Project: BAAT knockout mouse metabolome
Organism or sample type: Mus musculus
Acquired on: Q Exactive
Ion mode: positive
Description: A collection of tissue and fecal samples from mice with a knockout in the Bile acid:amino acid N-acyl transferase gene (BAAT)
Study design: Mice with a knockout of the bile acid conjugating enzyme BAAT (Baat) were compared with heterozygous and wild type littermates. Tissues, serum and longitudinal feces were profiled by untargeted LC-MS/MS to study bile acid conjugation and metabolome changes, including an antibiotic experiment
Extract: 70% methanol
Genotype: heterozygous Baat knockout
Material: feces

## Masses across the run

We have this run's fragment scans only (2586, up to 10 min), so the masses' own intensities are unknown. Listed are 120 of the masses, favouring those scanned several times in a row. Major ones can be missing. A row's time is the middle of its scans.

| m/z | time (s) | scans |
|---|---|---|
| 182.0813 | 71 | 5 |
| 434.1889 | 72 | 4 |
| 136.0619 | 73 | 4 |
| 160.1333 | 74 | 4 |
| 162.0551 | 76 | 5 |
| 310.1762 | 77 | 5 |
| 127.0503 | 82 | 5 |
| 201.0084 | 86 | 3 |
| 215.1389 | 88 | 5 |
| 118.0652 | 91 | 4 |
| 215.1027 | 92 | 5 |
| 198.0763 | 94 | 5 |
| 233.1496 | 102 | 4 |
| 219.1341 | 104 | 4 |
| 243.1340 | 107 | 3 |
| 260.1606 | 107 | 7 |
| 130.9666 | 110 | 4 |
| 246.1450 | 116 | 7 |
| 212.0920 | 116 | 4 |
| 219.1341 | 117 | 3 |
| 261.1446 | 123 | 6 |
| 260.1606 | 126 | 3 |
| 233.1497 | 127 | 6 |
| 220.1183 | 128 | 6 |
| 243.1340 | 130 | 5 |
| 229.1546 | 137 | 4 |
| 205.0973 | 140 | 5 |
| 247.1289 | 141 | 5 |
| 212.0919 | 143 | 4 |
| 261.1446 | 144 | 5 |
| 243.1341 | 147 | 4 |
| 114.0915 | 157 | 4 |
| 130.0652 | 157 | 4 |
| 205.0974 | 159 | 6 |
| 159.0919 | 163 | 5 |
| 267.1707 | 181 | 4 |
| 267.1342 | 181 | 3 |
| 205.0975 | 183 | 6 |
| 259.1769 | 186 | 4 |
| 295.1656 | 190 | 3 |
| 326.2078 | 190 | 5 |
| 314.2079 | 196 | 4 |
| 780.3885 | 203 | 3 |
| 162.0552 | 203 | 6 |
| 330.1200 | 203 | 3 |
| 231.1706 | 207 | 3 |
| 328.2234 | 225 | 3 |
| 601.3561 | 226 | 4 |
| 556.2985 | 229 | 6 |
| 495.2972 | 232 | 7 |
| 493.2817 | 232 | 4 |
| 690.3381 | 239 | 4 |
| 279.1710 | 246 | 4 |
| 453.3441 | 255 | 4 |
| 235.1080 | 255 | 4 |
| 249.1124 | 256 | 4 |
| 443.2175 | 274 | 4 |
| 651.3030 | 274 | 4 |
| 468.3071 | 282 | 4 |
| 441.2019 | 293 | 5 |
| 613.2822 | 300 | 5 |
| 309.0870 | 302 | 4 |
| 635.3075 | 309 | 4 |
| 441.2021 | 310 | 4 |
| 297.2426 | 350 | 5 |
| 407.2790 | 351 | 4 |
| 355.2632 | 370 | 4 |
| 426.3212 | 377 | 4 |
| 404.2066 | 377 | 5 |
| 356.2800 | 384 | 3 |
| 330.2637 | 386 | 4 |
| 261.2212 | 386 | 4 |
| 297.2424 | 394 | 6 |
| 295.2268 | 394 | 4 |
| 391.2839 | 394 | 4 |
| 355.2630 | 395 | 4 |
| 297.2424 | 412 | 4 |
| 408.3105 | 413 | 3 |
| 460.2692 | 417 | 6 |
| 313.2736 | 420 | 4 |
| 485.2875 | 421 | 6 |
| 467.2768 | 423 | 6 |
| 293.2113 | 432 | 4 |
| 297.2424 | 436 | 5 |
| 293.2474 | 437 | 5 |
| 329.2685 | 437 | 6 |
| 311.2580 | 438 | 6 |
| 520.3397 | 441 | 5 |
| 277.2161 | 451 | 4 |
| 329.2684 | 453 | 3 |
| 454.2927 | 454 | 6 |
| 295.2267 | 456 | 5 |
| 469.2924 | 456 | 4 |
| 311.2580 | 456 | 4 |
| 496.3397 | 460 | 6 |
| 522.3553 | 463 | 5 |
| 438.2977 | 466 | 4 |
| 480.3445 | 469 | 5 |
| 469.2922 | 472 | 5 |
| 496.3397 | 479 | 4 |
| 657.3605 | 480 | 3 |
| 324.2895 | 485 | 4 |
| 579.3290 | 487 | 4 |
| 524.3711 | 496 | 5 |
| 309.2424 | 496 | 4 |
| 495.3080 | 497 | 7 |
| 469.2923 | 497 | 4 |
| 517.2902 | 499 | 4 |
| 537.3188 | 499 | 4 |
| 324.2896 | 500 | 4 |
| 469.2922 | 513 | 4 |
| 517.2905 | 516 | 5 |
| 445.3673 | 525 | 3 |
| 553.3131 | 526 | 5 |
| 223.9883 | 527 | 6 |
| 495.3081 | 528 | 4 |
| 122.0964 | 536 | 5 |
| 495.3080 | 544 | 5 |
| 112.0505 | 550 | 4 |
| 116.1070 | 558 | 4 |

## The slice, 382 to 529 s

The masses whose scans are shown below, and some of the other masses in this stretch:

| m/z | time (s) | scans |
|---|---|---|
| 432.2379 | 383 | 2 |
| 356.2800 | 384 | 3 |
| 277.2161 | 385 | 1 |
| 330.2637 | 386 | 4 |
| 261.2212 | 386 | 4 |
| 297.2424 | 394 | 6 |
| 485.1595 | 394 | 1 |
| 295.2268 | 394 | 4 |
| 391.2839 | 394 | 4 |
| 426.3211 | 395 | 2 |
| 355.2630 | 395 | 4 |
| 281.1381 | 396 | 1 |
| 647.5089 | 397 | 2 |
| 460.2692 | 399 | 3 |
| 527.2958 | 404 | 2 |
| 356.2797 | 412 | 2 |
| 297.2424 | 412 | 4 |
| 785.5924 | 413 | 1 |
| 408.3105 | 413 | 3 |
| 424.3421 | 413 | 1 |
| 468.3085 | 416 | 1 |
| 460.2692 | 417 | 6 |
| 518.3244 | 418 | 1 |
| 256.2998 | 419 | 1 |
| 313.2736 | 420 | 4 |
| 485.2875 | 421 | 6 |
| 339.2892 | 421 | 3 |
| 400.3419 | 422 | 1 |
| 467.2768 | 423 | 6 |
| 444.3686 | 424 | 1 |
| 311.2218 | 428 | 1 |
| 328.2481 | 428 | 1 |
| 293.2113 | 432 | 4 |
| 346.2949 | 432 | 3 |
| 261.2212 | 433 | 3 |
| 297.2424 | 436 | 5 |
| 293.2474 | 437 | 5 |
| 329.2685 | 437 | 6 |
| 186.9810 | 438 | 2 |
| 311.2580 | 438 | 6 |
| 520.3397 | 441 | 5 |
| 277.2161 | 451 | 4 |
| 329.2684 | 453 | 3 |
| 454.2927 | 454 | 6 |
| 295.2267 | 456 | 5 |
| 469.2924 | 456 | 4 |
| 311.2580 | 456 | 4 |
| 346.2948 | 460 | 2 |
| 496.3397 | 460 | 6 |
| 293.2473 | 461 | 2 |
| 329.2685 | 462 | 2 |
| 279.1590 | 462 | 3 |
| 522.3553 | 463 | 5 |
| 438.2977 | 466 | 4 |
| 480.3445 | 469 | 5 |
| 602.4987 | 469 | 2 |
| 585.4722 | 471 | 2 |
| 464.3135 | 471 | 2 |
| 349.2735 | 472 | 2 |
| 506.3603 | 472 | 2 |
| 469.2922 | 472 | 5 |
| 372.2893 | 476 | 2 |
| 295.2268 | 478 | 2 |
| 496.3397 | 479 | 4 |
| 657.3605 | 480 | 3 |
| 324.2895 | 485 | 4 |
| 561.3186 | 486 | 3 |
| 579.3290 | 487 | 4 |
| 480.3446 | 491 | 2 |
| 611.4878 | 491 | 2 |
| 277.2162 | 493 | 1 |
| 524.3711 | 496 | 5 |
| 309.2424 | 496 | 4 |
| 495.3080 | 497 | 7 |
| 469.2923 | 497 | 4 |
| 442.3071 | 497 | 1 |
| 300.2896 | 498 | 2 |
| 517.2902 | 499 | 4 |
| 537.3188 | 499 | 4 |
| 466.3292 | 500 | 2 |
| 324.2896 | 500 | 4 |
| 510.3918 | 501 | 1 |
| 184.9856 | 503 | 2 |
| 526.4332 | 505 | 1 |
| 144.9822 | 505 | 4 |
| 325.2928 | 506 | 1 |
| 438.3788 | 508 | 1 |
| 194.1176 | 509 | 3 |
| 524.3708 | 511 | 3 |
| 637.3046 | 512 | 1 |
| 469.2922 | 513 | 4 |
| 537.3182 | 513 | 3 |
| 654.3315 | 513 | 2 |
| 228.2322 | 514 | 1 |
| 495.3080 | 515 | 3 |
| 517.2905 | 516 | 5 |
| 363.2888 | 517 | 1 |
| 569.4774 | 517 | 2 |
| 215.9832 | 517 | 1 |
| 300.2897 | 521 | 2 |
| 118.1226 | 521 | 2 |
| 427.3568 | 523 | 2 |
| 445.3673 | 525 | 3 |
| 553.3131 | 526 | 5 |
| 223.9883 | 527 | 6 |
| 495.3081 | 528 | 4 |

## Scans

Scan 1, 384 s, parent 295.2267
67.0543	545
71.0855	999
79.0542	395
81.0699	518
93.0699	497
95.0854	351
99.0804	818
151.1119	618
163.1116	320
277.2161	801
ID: Ion formula C18H31O3+; adduct and structure open. Confidence 1.00.
Peak formulas, by exact mass: 67.0543 = C5H7+; 71.0855 = C5H11+; 79.0542 = C6H7+; 81.0699 = C6H9+; 93.0699 = C7H9+; 95.0854 = C7H11+; 99.0804 = C6H11O+; 151.1119 = C10H15O+; 163.1116 = C11H15O+; 277.2161 = C18H29O2+

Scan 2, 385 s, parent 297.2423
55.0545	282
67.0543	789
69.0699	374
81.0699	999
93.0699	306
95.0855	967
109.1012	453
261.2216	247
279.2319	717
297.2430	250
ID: Ion formula C18H33O3+; adduct and structure open. Confidence 1.00.
Peak formulas, by exact mass: 55.0545 = C4H7+; 67.0543 = C5H7+; 69.0699 = C5H9+; 81.0699 = C6H9+; 93.0699 = C7H9+; 95.0855 = C7H11+; 109.1012 = C8H13+; 261.2216 = C18H29O+; 279.2319 = C18H31O2+; 297.2430 = precursor

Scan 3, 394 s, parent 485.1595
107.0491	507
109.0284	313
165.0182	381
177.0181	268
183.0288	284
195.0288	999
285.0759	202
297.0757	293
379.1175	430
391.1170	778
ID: C29H25O7+; most likely C29H24O7 as [M+H]+. No structure assigned. Confidence 0.98. Likely class: Diarylheptanoids.
Peak formulas, by exact mass: 107.0491 = C7H7O+; 109.0284 = C6H5O2+; 165.0182 = C8H5O4+; 177.0181 = C9H5O4+; 183.0288 = C8H7O5+; 195.0288 = C9H7O5+; 285.0759 = C16H13O5+; 297.0757 = C17H13O5+; 379.1175 = C22H19O6+; 391.1170 = C23H19O6+

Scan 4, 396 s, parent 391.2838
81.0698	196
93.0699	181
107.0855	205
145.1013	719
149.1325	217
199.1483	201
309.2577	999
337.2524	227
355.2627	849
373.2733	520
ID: C24H38O4, seen as [M+H]+. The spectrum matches 12-Ketolithocholic acid, CC(CCC(=O)O)C1CCC2C3CCC4CC(O)CCC4(C)C3CC(=O)C12C (MSI level 2).
Peak formulas, by exact mass: 81.0698 = C6H9+; 93.0699 = C7H9+; 107.0855 = C8H11+; 145.1013 = C11H13+; 149.1325 = C11H17+; 199.1483 = C15H19+; 309.2577 = C23H33+; 337.2524 = C24H33O+; 355.2627 = C24H35O2+; 373.2733 = C24H37O3+

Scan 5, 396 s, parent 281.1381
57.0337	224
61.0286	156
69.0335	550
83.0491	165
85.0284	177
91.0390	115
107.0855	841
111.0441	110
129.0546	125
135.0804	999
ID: Ion formula C15H21O5+; adduct and structure open. Confidence 1.00.
Possible structures for C15H22O6 [M+H-H2O]+ (probability): Cc1ccc(C2OC(CO)C(O)C(C(O)CO)O2)cc1C: 0.27; Cc1ccc(C2OCC(O)C(C(O)C(O)CO)O2)cc1C: 0.09; Cc1ccc(C2OCC(O)C(C(O)C(O)CO)O2)c(C)c1: 0.07; something else: 0.57
Peak formulas, by exact mass: 57.0337 = C3H5O+; 61.0286 = C2H5O2+; 69.0335 = C4H5O+; 83.0491 = C5H7O+; 85.0284 = C4H5O2+; 91.0390 = C3H7O3+; 107.0855 = C8H11+; 111.0441 = C6H7O2+; 129.0546 = C6H9O3+; 135.0804 = C9H11O+

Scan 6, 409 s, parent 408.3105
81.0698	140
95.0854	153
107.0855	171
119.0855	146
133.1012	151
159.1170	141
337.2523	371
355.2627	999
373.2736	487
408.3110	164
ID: Ion formula C24H42NO4+; adduct and structure open. Confidence 1.00.
Possible structures for C24H38O4 [M+NH4]+ (probability): Apocholic acid, CC(CCC(=O)O)C1CCC2=C3CCC4CC(O)CCC4(C)C3CC(O)C21C: 0.37; 7alpha-hydroxy-3-oxo-5beta-cholan-24-oate, CC(CCC(=O)O)C1CCC2C3C(O)CC4CC(=O)CCC4(C)C3CCC12C: 0.07; something else: 0.56
Peak formulas, by exact mass: 81.0698 = C6H9+; 95.0854 = C7H11+; 107.0855 = C8H11+; 119.0855 = C9H11+; 133.1012 = C10H13+; 159.1170 = C12H15+; 337.2523 = C24H33O+; 355.2627 = C24H35O2+; 373.2736 = C24H37O3+; 408.3110 = precursor

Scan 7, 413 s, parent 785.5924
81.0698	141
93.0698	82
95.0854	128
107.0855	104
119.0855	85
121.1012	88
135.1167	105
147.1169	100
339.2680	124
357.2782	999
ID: Ion formula C48H81O8+; adduct and structure open. Confidence 1.00.
Peak formulas, by exact mass: 81.0698 = C6H9+; 93.0698 = C7H9+; 95.0854 = C7H11+; 107.0855 = C8H11+; 119.0855 = C9H11+; 121.1012 = C9H13+; 135.1167 = C10H15+; 147.1169 = C11H15+; 339.2680 = C24H35O+; 357.2782 = C24H37O2+

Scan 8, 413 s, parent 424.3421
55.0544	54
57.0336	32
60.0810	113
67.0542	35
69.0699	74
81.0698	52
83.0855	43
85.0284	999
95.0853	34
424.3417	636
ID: Ion formula C25H46NO4+; adduct and structure open. Confidence 1.00. Likely class: Fatty Acyls.
Peak formulas, by exact mass: 55.0544 = C4H7+; 60.0810 = C3H10N+; 69.0699 = C5H9+; 81.0698 = C6H9+; 83.0855 = C6H11+; 85.0284 = C4H5O2+; 424.3417 = precursor

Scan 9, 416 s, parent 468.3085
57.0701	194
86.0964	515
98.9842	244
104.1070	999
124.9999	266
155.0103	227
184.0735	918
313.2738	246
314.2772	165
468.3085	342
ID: Fragments are those of a lysophosphatidylcholine. Mass fits LPC 14:0, C22H46NO7P, as [M+H]+.
Peak formulas, by exact mass: 57.0701 = C4H9+; 86.0964 = C5H12N+; 98.9842 = H4O4P+; 104.1070 = C5H14NO+; 124.9999 = C2H6O4P+; 155.0103 = C3H8O5P+; 184.0735 = C5H15NO4P+; 313.2738 = C19H37O3+; 468.3085 = precursor

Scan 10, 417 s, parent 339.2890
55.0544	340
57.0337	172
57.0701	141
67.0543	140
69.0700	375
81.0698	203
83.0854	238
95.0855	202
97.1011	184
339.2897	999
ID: C21H39O3+; most likely C21H40O4 as [M+H-H2O]+. No structure assigned. Confidence 0.96. Likely class: Glycerolipids.
Peak formulas, by exact mass: 55.0544 = C4H7+; 57.0337 = C3H5O+; 57.0701 = C4H9+; 67.0543 = C5H7+; 69.0700 = C5H9+; 81.0698 = C6H9+; 83.0854 = C6H11+; 95.0855 = C7H11+; 97.1011 = C7H13+; 339.2897 = precursor

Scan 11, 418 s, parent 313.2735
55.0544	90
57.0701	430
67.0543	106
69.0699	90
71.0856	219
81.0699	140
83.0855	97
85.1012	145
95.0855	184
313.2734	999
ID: Ion formula C19H37O3+; adduct and structure open. Confidence 1.00.
Peak formulas, by exact mass: 55.0544 = C4H7+; 57.0701 = C4H9+; 67.0543 = C5H7+; 69.0699 = C5H9+; 71.0856 = C5H11+; 81.0699 = C6H9+; 83.0855 = C6H11+; 85.1012 = C6H13+; 95.0855 = C7H11+; 313.2734 = precursor

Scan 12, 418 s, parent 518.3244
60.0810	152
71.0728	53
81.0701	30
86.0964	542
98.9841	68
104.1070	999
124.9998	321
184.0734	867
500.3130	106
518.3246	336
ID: [M+H]+ of LPC 18:3, C26H48NO7P (rule-based lipid annotation).
Peak formulas, by exact mass: 60.0810 = C3H10N+; 86.0964 = C5H12N+; 98.9841 = H4O4P+; 104.1070 = C5H14NO+; 124.9998 = C2H6O4P+; 184.0734 = C5H15NO4P+; 500.3130 = C26H47NO6P+; 518.3246 = precursor

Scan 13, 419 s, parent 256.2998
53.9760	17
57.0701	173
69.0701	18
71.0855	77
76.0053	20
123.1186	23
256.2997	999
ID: Ion formula C17H38N+; adduct and structure open. Confidence 1.00.
Peak formulas, by exact mass: 57.0701 = C4H9+; 69.0701 = C5H9+; 71.0855 = C5H11+; 256.2997 = precursor

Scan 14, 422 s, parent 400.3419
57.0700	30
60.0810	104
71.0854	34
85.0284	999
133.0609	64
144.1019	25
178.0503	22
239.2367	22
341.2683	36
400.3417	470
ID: Ion formula C23H46NO4+; adduct and structure open. Confidence 1.00. Likely class: Fatty Acyls.
Peak formulas, by exact mass: 60.0810 = C3H10N+; 85.0284 = C4H5O2+; 400.3417 = precursor

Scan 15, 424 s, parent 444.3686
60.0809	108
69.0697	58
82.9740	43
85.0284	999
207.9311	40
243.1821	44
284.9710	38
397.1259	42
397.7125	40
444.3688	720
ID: [M+H]+ of CAR 18:0;O, C25H49NO5 (rule-based lipid annotation).
Peak formulas, by exact mass: 60.0809 = C3H10N+; 69.0697 = C5H9+; 85.0284 = C4H5O2+; 444.3688 = precursor

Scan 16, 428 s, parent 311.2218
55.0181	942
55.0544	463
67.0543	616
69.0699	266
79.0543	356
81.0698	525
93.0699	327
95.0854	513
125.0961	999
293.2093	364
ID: Ion formula C18H31O4+; adduct and structure open. Confidence 1.00.
Peak formulas, by exact mass: 55.0181 = C3H3O+; 55.0544 = C4H7+; 67.0543 = C5H7+; 69.0699 = C5H9+; 79.0543 = C6H7+; 81.0698 = C6H9+; 93.0699 = C7H9+; 95.0854 = C7H11+; 125.0961 = C8H13O+

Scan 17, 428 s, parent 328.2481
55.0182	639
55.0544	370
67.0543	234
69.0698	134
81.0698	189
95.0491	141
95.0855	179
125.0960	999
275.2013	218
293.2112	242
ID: Ion formula C18H34NO4+; adduct and structure open. Confidence 1.00.
Peak formulas, by exact mass: 55.0182 = C3H3O+; 55.0544 = C4H7+; 67.0543 = C5H7+; 69.0698 = C5H9+; 81.0698 = C6H9+; 95.0491 = C6H7O+; 95.0855 = C7H11+; 125.0960 = C8H13O+; 275.2013 = C18H27O2+; 293.2112 = C18H29O3+

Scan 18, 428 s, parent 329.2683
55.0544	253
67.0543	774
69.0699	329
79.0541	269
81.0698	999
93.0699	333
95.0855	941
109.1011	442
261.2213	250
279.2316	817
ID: C19H37O4+; most likely C19H36O4 as [M+H]+. No structure assigned. Confidence 0.87.
Peak formulas, by exact mass: 55.0544 = C4H7+; 67.0543 = C5H7+; 69.0699 = C5H9+; 79.0541 = C6H7+; 81.0698 = C6H9+; 93.0699 = C7H9+; 95.0855 = C7H11+; 109.1011 = C8H13+; 261.2213 = C18H29O+; 279.2316 = C18H31O2+

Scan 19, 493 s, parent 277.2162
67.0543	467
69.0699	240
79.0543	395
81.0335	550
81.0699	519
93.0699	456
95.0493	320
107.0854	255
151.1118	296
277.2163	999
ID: Ion formula C18H29O2+; adduct and structure open. Confidence 0.98. Likely class: Fatty Acyls. A better scan would help confirm this.
Peak formulas, by exact mass: 67.0543 = C5H7+; 69.0699 = C5H9+; 79.0543 = C6H7+; 81.0335 = C5H5O+; 81.0699 = C6H9+; 93.0699 = C7H9+; 95.0493 = C6H7O+; 107.0854 = C8H11+; 151.1118 = C10H15O+; 277.2163 = precursor

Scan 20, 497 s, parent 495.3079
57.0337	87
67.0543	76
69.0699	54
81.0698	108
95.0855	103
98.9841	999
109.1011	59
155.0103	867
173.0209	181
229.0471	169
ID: C24H48O8P+; most likely C24H47O8P as [M+H]+. No structure assigned. Confidence 0.99. Likely class: Glycerophospholipids.
Peak formulas, by exact mass: 57.0337 = C3H5O+; 67.0543 = C5H7+; 69.0699 = C5H9+; 81.0698 = C6H9+; 95.0855 = C7H11+; 98.9841 = H4O4P+; 109.1011 = C8H13+; 155.0103 = C3H8O5P+; 173.0209 = C3H10O6P+; 229.0471 = C6H14O7P+

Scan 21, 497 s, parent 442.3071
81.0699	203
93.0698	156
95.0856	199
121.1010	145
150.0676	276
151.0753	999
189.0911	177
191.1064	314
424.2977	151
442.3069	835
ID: Mass differences fit H2O to 424.2977. Low-mass fragments fit 121.1010 C9H13+, 95.0856 C7H11+, 93.0698 C7H9+, 81.0699 C6H9+. Ranked ion formulas (unconfirmed): C26H40N3O3+, score 0.46; C24H45NO4P+, score 0.27.

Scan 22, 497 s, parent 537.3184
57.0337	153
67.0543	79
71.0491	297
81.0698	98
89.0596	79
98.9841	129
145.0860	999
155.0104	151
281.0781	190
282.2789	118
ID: Best ion formula, uncertain: C26H50O9P+.
Peak formulas, by exact mass: 57.0337 = C3H5O+; 67.0543 = C5H7+; 71.0491 = C4H7O+; 81.0698 = C6H9+; 89.0596 = C4H9O2+; 98.9841 = H4O4P+; 145.0860 = C7H13O3+; 155.0104 = C3H8O5P+; 281.0781 = C10H18O7P+

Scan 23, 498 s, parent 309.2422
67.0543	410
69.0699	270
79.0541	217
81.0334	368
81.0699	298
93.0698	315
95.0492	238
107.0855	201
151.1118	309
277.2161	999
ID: A weak lead: FA 18:3;O methyl ester, C19H32O3, [M+H]+. Confidence 0.63.
Peak formulas, by exact mass: 67.0543 = C5H7+; 69.0699 = C5H9+; 79.0541 = C6H7+; 81.0334 = C5H5O+; 81.0699 = C6H9+; 93.0698 = C7H9+; 95.0492 = C6H7O+; 107.0855 = C8H11+; 151.1118 = C10H15O+; 277.2161 = C18H29O2+

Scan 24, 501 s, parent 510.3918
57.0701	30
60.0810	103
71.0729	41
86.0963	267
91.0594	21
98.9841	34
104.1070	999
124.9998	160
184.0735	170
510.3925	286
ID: C26H57NO6P+; most likely C26H56NO6P as [M+H]+. No structure assigned. Confidence 0.91. Likely class: Glycerophospholipids.
Peak formulas, by exact mass: 60.0810 = C3H10N+; 86.0963 = C5H12N+; 104.1070 = C5H14NO+; 124.9998 = C2H6O4P+; 184.0735 = C5H15NO4P+; 510.3925 = precursor

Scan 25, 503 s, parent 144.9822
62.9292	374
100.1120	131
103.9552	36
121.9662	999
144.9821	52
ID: Reads as inorganic or metal-containing ion. Confidence 0.80.

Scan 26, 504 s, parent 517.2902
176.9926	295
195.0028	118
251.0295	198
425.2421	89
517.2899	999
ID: Comes out with scan 20, and together they fit one molecule, C24H47O8P, as [M+H]+ there and [M+Na]+ here. A weak lead: LPG O-18:2, C24H47O8P, [M+Na]+. Confidence 0.66.
Peak formulas, by exact mass: 176.9926 = C3H7NaO5P+; 195.0028 = C3H9NaO6P+; 251.0295 = C6H13NaO7P+; 425.2421 = C21H39NaO5P+; 517.2899 = precursor

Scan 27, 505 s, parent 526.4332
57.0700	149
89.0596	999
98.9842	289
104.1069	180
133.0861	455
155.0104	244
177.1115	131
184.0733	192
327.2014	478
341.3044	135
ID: C27H60NO8+; most likely C27H56O8 as [M+NH4]+. No structure assigned. Confidence 0.89. Likely class: Organooxygen compounds.
Possible structures for C27H56O8 [M+NH4]+ (probability): CCCCCCCCCCCCCOCCOCCOCCOCCOCCOCCOCCO: 0.19; CCCCCCCCCCCC(C)OCCOCCOCCOCCOCCOCCOCCO (in silico): 0.10; something else: 0.71
Peak formulas, by exact mass: 57.0700 = C4H9+; 327.2014 = C14H31O8+

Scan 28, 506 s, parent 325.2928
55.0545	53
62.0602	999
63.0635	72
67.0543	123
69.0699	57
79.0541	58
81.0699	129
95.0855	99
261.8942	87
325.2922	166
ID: Likely the lipid NAE 18:2 (C20H37NO2, [M+H]+). The selected precursor is its M+1 isotope peak. Confidence 0.89.

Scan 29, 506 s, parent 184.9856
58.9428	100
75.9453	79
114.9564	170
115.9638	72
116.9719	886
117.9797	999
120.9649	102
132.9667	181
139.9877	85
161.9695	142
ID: Reads as inorganic or metal-containing ion. Confidence 0.80.

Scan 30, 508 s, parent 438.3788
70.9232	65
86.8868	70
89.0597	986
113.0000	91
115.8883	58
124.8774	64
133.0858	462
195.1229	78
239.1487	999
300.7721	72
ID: C23H52NO6+; most likely C23H48O6 as [M+NH4]+. No structure assigned. Confidence 0.87. Likely class: Organooxygen compounds.
Possible structures for C23H48O6 [M+NH4]+ (probability): 2-[2-[2-[2-(2-tridecoxyethoxy)ethoxy]ethoxy]ethoxy]ethanol, CCCCCCCCCCCCCOCCOCCOCCOCCOCCO: 0.13; CCCCCCCCCCCC(C)OCCOCCOCCOCCOCCO (in silico): 0.08; CCCCCCCC(CCCCC)OCCOCCOCCOCCOCCO: 0.03; something else: 0.76
Peak formulas, by exact mass: 195.1229 = C8H19O5+; 239.1487 = C10H23O6+

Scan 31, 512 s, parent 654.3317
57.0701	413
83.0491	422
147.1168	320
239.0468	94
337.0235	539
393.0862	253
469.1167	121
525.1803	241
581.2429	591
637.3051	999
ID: Tentatively CC(C)(C)c1ccc(OP2(=O)OCC3(CO2)COP(=O)(Oc2ccc(C(C)(C)C)cc2C(C)(C)C)OC3)c(C(C)(C)C)c1 (C33H50O8P2, [M+NH4]+). Confidence 0.51.
Possible structures for C33H50O8P2 [M+NH4]+ (probability): CC(C)(C)c1ccc(OP2(=O)OCC3(CO2)COP(=O)(Oc2ccc(C(C)(C)C)cc2C(C)(C)C)OC3)c(C(C)(C)C)c1: 0.51; something else: 0.49
Peak formulas, by exact mass: 57.0701 = C4H9+; 83.0491 = C5H7O+; 147.1168 = C11H15+; 239.0468 = C11H12O4P+; 337.0235 = C11H15O8P2+; 393.0862 = C15H23O8P2+; 469.1167 = C21H27O8P2+; 525.1803 = C25H35O8P2+; 581.2429 = C29H43O8P2+; 637.3051 = C33H51O8P2+

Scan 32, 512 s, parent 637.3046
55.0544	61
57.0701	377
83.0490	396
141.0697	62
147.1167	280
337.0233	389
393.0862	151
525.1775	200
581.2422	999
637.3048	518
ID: Comes out with scan 31, and together they fit one molecule, C33H50O8P2, as [M+NH4]+ there and [M+H]+ here. So this ion is probably C33H51O8P2+.
Possible structures for C33H50O8P2 [M+H]+ (probability): CC(C)(C)c1ccc(OP2(=O)OCC3(CO2)COP(=O)(Oc2ccc(C(C)(C)C)cc2C(C)(C)C)OC3)c(C(C)(C)C)c1: 0.49; something else: 0.51
Peak formulas, by exact mass: 55.0544 = C4H7+; 57.0701 = C4H9+; 83.0490 = C5H7O+; 141.0697 = C11H9+; 147.1167 = C11H15+; 337.0233 = C11H15O8P2+; 393.0862 = C15H23O8P2+; 581.2422 = C29H43O8P2+; 637.3048 = precursor

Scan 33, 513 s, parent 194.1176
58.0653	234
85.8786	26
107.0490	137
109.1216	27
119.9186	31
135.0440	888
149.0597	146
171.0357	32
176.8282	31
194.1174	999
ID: Tentatively (4-carboxyphenyl)methyl-trimethylazanium, C[N+](C)(C)Cc1ccc(C(=O)O)cc1 (C11H16NO2, [M]+). Confidence 0.56.
Possible structures for C11H16NO2 [M]+ (probability): (4-carboxyphenyl)methyl-trimethylazanium, C[N+](C)(C)Cc1ccc(C(=O)O)cc1: 0.56; (3-carboxyphenyl)methyl-trimethylazanium, C[N+](C)(C)Cc1cccc(C(=O)O)c1: 0.06; something else: 0.38
Peak formulas, by exact mass: 58.0653 = C3H8N+; 107.0490 = C7H7O+; 135.0440 = C8H7O2+; 149.0597 = C9H9O2+; 194.1174 = precursor

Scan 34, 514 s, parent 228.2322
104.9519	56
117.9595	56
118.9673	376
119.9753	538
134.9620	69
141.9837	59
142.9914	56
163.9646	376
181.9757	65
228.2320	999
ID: Reads as inorganic or metal-containing ion. Confidence 0.80.

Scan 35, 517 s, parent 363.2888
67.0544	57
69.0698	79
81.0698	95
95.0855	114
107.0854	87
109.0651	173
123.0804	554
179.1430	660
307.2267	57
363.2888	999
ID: Tentatively methyl 11-(3,4-dimethyl-5-pentylfuran-2-yl)undec-10-enoate, CCCCCc1oc(C=CCCCCCCCCC(=O)OC)c(C)c1C or a related isomer (C23H38O3, [M+H]+). Confidence 0.57. Likely class: Fatty Acyls.
Peak formulas, by exact mass: 67.0544 = C5H7+; 69.0698 = C5H9+; 81.0698 = C6H9+; 95.0855 = C7H11+; 107.0854 = C8H11+; 109.0651 = C7H9O+; 123.0804 = C8H11O+; 179.1430 = C12H19O+; 307.2267 = C19H31O3+; 363.2888 = precursor

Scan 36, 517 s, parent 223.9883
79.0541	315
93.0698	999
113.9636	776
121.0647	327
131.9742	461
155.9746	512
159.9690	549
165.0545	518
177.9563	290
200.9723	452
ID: Reads as inorganic or metal-containing ion. Confidence 0.80.

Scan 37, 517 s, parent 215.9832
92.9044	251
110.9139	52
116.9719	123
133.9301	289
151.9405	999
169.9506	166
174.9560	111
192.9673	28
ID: Reads as inorganic or metal-containing ion. Confidence 0.80.

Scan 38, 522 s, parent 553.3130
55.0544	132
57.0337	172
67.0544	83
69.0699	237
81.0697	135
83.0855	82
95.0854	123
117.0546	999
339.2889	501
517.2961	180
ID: Best ion formula, uncertain: C26H50O10P+.
Peak formulas, by exact mass: 55.0544 = C4H7+; 57.0337 = C3H5O+; 67.0544 = C5H7+; 69.0699 = C5H9+; 81.0697 = C6H9+; 83.0855 = C6H11+; 95.0854 = C7H11+; 117.0546 = C5H9O3+; 339.2889 = C21H39O3+

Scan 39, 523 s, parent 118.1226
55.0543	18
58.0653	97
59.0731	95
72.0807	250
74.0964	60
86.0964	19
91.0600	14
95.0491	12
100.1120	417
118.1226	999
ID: Tentatively N,N-Diethylethanolamine, CCN(CC)CCO (C6H15NO, [M+H]+). Confidence 0.60.
Possible structures for C6H15NO [M+H]+ (probability): N,N-Diethylethanolamine, CCN(CC)CCO: 0.60; something else: 0.40
Peak formulas, by exact mass: 55.0543 = C4H7+; 58.0653 = C3H8N+; 72.0807 = C4H10N+; 74.0964 = C4H12N+; 86.0964 = C5H12N+; 100.1120 = C6H14N+; 118.1226 = precursor

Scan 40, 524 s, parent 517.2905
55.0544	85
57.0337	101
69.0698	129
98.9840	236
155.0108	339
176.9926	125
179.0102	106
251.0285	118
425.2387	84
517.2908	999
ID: A weak lead: LPG O-18:2, C24H47O8P, [M+Na]+. A better scan would help confirm this. Confidence 0.52.
Peak formulas, by exact mass: 55.0544 = C4H7+; 57.0337 = C3H5O+; 69.0698 = C5H9+; 176.9926 = C3H7NaO5P+; 251.0285 = C6H13NaO7P+; 517.2908 = precursor

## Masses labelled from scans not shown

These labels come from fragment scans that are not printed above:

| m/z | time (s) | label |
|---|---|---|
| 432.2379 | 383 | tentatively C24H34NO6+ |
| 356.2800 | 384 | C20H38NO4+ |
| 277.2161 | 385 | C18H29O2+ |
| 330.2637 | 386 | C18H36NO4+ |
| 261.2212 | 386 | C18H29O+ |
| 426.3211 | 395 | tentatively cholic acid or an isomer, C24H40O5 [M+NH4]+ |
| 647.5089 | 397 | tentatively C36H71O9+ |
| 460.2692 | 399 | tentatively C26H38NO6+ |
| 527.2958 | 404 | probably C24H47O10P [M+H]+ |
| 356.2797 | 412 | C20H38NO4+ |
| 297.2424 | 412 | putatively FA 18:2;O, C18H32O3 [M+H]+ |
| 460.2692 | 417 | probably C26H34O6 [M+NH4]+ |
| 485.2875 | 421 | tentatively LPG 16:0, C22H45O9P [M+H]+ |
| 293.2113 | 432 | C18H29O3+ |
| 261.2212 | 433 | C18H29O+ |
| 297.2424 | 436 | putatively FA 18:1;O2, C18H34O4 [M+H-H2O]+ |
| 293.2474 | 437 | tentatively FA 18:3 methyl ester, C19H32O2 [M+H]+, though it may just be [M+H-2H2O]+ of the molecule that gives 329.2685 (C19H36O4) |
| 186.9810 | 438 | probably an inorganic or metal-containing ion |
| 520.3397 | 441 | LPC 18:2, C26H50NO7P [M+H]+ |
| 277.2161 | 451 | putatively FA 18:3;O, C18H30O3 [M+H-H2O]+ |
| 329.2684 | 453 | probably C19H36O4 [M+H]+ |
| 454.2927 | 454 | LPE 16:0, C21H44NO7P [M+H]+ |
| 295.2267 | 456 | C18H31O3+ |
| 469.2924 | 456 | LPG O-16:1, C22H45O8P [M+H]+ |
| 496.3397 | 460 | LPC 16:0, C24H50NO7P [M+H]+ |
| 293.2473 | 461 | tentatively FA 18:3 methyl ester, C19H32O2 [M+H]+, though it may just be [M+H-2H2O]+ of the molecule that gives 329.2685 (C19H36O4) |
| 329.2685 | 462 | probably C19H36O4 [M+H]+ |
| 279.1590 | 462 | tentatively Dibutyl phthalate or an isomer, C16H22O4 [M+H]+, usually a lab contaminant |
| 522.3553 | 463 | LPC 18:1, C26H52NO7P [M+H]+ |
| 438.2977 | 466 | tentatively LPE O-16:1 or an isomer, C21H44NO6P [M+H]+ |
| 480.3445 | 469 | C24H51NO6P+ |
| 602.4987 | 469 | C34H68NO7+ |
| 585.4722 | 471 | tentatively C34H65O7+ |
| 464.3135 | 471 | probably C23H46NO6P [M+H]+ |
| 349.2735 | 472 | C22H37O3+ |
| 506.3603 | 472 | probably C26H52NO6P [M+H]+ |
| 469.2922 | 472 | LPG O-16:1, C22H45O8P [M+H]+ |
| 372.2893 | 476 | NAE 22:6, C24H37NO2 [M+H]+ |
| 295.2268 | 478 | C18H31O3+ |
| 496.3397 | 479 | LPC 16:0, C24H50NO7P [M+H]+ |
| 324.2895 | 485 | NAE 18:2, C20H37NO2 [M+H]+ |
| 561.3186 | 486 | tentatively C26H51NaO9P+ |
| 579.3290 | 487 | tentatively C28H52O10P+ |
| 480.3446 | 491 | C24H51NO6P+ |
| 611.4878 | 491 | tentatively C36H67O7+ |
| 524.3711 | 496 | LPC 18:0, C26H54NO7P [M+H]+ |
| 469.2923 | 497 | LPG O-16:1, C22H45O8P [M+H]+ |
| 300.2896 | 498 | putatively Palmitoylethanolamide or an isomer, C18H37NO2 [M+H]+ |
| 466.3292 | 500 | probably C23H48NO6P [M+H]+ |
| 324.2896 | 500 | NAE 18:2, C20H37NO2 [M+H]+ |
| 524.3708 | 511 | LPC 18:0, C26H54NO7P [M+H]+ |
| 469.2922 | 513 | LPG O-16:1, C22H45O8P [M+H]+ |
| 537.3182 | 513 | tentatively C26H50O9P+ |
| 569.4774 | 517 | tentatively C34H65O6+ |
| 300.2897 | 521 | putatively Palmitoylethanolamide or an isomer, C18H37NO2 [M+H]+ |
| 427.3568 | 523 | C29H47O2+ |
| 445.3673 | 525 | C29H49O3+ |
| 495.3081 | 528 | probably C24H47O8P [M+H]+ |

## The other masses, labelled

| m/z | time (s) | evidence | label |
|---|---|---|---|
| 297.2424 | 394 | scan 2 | C18H33O3+ |
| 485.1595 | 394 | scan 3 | probably C29H24O7 [M+H]+ |
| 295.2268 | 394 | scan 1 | C18H31O3+ |
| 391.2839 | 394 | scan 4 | putatively 12-Ketolithocholic acid, C24H38O4 [M+H]+ |
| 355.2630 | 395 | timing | probably [M+H-2H2O]+ of the molecule that gives 391.2839 (putatively 12-Ketolithocholic acid) |
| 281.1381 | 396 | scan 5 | C15H21O5+ |
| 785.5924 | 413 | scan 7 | C48H81O8+ |
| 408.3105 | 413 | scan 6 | C24H42NO4+ |
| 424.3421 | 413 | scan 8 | C25H46NO4+ |
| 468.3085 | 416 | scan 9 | LPC 14:0, C22H46NO7P [M+H]+ |
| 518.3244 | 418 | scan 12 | LPC 18:3, C26H48NO7P [M+H]+ |
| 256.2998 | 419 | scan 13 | C17H38N+ |
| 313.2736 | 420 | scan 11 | C19H37O3+ |
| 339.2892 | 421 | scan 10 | probably C21H40O4 [M+H-H2O]+ |
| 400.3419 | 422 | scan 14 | C23H46NO4+ |
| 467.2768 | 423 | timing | probably [M+H-H2O]+ of the molecule that gives 485.2875 (tentatively LPG 16:0) |
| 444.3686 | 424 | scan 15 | CAR 18:0;O, C25H49NO5 [M+H]+ |
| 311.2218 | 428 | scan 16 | C18H31O4+ |
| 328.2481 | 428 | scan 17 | C18H34NO4+ |
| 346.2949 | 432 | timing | probably [M+NH4]+ of the molecule that gives 329.2685 (C19H36O4) |
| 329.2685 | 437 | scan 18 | probably C19H36O4 [M+H]+ |
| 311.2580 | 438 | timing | probably [M+H-H2O]+ of the molecule that gives 329.2685 (C19H36O4) |
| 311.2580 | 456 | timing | probably [M+H-H2O]+ of the molecule that gives 329.2684 (C19H36O4) |
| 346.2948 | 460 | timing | probably [M+NH4]+ of the molecule that gives 329.2685 (C19H36O4) |
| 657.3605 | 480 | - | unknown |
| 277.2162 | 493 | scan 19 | probably C18H29O2+ |
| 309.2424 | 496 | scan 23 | tentatively FA 18:3;O methyl ester, C19H32O3 [M+H]+ |
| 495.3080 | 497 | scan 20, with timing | probably [M+H]+ of the molecule that gives 517.2902 (tentatively LPG O-18:2) |
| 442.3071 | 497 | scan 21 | unknown |
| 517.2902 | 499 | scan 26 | tentatively LPG O-18:2, C24H47O8P [M+Na]+ |
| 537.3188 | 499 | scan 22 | tentatively C26H50O9P+ |
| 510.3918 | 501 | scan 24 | probably C26H56NO6P [M+H]+ |
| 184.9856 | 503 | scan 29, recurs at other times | probably an inorganic or metal-containing ion (perhaps background, or a peak's tail) |
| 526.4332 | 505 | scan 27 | probably C27H56O8 [M+NH4]+ |
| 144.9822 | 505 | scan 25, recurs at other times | probably an inorganic or metal-containing ion (perhaps background, or a peak's tail) |
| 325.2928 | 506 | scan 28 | perhaps an isotope peak of C20H38NO2+ |
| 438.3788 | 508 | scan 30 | probably C23H48O6 [M+NH4]+ |
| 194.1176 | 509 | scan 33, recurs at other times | tentatively (4-carboxyphenyl)methyl-trimethylazanium, C11H16NO2 [M]+, usually a lab contaminant (perhaps background, or a peak's tail) |
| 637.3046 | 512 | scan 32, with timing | probably [M+H]+ of the molecule that gives 654.3315 (C33H50O8P2), usually a lab contaminant |
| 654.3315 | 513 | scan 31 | tentatively CC(C)(C)c1ccc(OP2(=O)OCC3(CO2)COP(=O)(Oc2ccc(C(C)(C)C)cc2C(C)(C)C)OC3)c(C(C)(C)C)c1, C33H50O8P2 [M+NH4]+, usually a lab contaminant |
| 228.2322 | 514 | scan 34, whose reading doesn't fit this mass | unknown |
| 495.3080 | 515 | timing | probably [M+H]+ of the molecule that gives 517.2905 (tentatively LPG O-18:2) |
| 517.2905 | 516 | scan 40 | tentatively LPG O-18:2, C24H47O8P [M+Na]+ |
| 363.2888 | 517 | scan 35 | tentatively methyl 11-(3,4-dimethyl-5-pentylfuran-2-yl)undec-10-enoate or an isomer, C23H38O3 [M+H]+ |
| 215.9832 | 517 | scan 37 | probably an inorganic or metal-containing ion |
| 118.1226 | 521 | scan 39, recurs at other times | tentatively N,N-Diethylethanolamine, C6H15NO [M+H]+, usually a lab contaminant (perhaps background, or a peak's tail) |
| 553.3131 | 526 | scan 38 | tentatively C26H50O10P+ |
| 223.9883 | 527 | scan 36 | probably an inorganic or metal-containing ion |

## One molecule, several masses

- At 394 s, 2 masses probably come from one molecule, putatively 12-Ketolithocholic acid (C24H38O4): 391.2839 [M+H]+ and 355.2630 [M+H-2H2O]+.
- At 421 s, 2 masses probably come from one molecule, tentatively LPG 16:0 (C22H45O9P): 485.2875 [M+H]+ and 467.2768 [M+H-H2O]+.
- At 437 s, 3 masses probably come from one molecule, C19H36O4: 329.2685 [M+H]+, 346.2949 [M+NH4]+ and 311.2580 [M+H-H2O]+.
- At 453 s, 2 masses probably come from one molecule, C19H36O4: 329.2684 [M+H]+ and 311.2580 [M+H-H2O]+.
- At 462 s, 2 masses probably come from one molecule, C19H36O4: 329.2685 [M+H]+ and 346.2948 [M+NH4]+.
- At 499 s, 2 masses probably come from one molecule, tentatively LPG O-18:2 (C24H47O8P): 517.2902 [M+Na]+ and 495.3080 [M+H]+.
- At 513 s, 2 masses probably come from one molecule, tentatively CC(C)(C)c1ccc(OP2(=O)OCC3(CO2)COP(=O)(Oc2ccc(C(C)(C)C)cc2C(C)(C)C)OC3)c(C(C)(C)C)c1 (C33H50O8P2), usually a lab contaminant: 654.3315 [M+NH4]+ and 637.3046 [M+H]+.
- At 516 s, 2 masses probably come from one molecule, tentatively LPG O-18:2 (C24H47O8P): 517.2905 [M+Na]+ and 495.3080 [M+H]+.